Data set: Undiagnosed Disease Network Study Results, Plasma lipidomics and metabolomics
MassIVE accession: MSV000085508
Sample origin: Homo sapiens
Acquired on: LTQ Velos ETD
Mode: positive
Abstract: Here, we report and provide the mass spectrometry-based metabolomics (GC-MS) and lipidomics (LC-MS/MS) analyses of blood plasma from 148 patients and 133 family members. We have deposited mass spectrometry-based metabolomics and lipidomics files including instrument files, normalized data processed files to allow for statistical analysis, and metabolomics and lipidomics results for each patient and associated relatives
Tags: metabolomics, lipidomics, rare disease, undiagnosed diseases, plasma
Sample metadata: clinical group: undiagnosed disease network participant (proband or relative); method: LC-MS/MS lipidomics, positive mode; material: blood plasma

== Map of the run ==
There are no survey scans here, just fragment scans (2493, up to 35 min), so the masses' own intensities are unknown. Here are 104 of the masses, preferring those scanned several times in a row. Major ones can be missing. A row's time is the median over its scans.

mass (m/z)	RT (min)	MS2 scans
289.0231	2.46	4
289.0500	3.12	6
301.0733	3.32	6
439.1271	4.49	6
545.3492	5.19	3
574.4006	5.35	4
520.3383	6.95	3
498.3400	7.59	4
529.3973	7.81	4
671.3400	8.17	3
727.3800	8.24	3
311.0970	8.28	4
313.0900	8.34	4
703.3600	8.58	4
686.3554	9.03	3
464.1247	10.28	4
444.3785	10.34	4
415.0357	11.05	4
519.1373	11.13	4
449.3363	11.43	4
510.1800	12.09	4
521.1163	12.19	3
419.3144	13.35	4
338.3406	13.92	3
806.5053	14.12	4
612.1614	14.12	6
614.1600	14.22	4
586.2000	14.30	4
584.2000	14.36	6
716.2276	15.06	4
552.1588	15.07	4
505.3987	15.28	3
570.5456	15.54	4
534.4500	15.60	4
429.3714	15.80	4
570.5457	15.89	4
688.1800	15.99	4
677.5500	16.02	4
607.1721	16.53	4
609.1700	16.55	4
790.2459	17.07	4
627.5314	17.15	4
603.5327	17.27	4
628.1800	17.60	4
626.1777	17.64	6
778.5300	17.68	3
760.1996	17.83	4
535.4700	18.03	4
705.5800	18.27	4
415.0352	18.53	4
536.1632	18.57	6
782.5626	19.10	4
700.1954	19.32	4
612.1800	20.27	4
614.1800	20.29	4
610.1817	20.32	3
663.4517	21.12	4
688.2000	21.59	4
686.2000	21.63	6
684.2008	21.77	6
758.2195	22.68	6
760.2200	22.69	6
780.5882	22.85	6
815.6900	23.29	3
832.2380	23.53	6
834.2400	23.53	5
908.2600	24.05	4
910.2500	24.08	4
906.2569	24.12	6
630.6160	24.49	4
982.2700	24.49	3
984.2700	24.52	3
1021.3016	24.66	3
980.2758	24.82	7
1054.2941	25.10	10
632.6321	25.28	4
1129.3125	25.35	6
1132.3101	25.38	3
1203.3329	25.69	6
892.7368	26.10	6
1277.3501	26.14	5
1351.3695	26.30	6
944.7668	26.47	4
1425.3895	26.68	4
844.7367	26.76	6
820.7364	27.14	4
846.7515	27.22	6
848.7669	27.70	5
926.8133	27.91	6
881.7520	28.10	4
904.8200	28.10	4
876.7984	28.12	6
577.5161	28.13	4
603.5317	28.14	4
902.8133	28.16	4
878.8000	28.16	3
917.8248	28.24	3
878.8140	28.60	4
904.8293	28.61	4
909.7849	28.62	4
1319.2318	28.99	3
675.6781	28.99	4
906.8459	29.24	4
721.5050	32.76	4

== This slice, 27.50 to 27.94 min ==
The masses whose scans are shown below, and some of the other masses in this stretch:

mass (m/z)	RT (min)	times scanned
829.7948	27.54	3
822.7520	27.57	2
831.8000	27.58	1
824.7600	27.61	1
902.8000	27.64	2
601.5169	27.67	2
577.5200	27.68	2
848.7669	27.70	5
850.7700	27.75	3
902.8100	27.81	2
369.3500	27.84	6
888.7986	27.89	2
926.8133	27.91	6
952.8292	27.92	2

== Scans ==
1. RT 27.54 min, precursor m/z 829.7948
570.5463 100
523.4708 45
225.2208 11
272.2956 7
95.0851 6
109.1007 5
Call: Fragments with one fitting formula: 109.1007 C8H13+, 95.0851 C7H11+. No formula scored well. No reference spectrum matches.

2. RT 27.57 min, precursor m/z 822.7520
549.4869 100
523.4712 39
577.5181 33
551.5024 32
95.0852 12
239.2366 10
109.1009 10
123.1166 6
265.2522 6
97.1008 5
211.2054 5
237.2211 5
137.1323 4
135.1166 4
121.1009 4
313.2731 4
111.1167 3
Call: triacylglycerol; TG 48:1; C51H96O6; [M+NH4]+.

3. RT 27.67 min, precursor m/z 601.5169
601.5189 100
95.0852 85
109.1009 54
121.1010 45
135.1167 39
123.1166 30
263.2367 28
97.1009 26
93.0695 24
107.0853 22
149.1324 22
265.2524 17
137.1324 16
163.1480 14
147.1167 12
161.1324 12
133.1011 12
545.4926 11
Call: Ion formula probably C39H69O4+. Confidence 0.85.

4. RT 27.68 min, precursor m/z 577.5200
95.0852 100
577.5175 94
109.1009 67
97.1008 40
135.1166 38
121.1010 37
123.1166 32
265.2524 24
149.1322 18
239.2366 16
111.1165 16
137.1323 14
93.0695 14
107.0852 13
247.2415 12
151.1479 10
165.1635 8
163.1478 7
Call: Ion formula C37H69O4+; adduct and structure open. Confidence 1.00. Likely class: Glycerolipids.

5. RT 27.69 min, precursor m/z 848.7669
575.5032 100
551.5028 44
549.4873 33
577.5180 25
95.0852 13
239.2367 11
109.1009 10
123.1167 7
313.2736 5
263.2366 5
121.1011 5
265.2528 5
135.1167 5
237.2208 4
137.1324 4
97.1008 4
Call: [M+NH4]+ of TG 50:2, C53H98O6 (rule-based lipid annotation).

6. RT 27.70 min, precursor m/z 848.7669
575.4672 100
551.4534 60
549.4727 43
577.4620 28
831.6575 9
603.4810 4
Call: Ion formula probably C53H102NO6+. Some main peaks are unassigned, so the spectrum may be mixed.

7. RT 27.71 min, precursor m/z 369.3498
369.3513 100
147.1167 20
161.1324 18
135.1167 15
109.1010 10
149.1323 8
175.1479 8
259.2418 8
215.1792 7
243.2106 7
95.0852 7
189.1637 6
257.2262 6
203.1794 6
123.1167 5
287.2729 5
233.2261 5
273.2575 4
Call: Ion formula C27H45+; adduct and structure open. Confidence 1.00. Likely class: Steroids and steroid derivatives.

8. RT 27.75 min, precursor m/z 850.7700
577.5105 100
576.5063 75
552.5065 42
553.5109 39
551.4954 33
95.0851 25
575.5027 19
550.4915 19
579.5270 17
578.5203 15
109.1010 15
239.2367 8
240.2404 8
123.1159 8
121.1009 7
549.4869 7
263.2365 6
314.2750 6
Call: Ion formula C53H102NO6+; adduct and structure open. The selected precursor is its M+2 isotope peak.

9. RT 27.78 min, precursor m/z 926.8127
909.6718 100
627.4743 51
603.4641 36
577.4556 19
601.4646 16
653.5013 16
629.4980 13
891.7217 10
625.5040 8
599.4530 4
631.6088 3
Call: Ion formula C59H108NO6+; adduct and structure open. This scan alone may not settle the call. Some main peaks are unassigned, so the spectrum may be mixed.

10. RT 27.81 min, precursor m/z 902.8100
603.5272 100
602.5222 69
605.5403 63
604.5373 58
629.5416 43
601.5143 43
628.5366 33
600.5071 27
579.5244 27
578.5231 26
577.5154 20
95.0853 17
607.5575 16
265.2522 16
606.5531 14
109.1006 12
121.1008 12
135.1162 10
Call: Ion formula C57H108NO6+; adduct and structure open. This scan alone may not settle the call.

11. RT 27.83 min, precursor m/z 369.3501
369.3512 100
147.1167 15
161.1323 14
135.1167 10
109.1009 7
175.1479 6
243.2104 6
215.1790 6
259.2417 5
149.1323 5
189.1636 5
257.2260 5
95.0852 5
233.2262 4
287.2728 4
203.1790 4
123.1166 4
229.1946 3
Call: Ion formula C27H45+; adduct and structure open. Confidence 1.00. Likely class: Steroids and steroid derivatives.

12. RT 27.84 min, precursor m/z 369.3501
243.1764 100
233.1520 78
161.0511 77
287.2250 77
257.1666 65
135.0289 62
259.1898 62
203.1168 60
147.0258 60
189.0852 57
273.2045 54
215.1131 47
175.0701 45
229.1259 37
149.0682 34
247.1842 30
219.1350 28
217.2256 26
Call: Ion formula C27H45+; adduct and structure open. This scan alone may not settle the call. Some main peaks are unassigned, so the spectrum may be mixed.

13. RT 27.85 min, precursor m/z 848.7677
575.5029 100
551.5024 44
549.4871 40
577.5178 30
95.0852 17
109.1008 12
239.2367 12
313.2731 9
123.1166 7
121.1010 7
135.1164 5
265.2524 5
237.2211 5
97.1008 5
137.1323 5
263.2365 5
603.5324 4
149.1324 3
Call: Lipid: TG 50:2 (C53H98O6, [M+NH4]+). Sum composition; the individual chains are not resolved.

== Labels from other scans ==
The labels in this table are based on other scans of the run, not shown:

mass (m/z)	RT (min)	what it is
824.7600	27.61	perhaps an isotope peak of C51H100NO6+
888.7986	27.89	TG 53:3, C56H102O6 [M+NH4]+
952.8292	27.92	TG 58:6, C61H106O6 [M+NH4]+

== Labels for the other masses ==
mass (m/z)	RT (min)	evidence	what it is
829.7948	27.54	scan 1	no label
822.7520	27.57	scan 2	TG 48:1, C51H96O6 [M+NH4]+
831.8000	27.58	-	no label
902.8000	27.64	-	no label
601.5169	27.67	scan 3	tentatively C39H69O4+
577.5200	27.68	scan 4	C37H69O4+
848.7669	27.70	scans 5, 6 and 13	TG 50:2, C53H98O6 [M+NH4]+
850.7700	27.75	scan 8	perhaps an isotope peak of C53H102NO6+
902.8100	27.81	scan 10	probably C57H108NO6+
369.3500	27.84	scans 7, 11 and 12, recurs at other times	C27H45+ (perhaps background, or a peak's tail)
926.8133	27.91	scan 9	probably C59H108NO6+ (the spectrum may be mixed)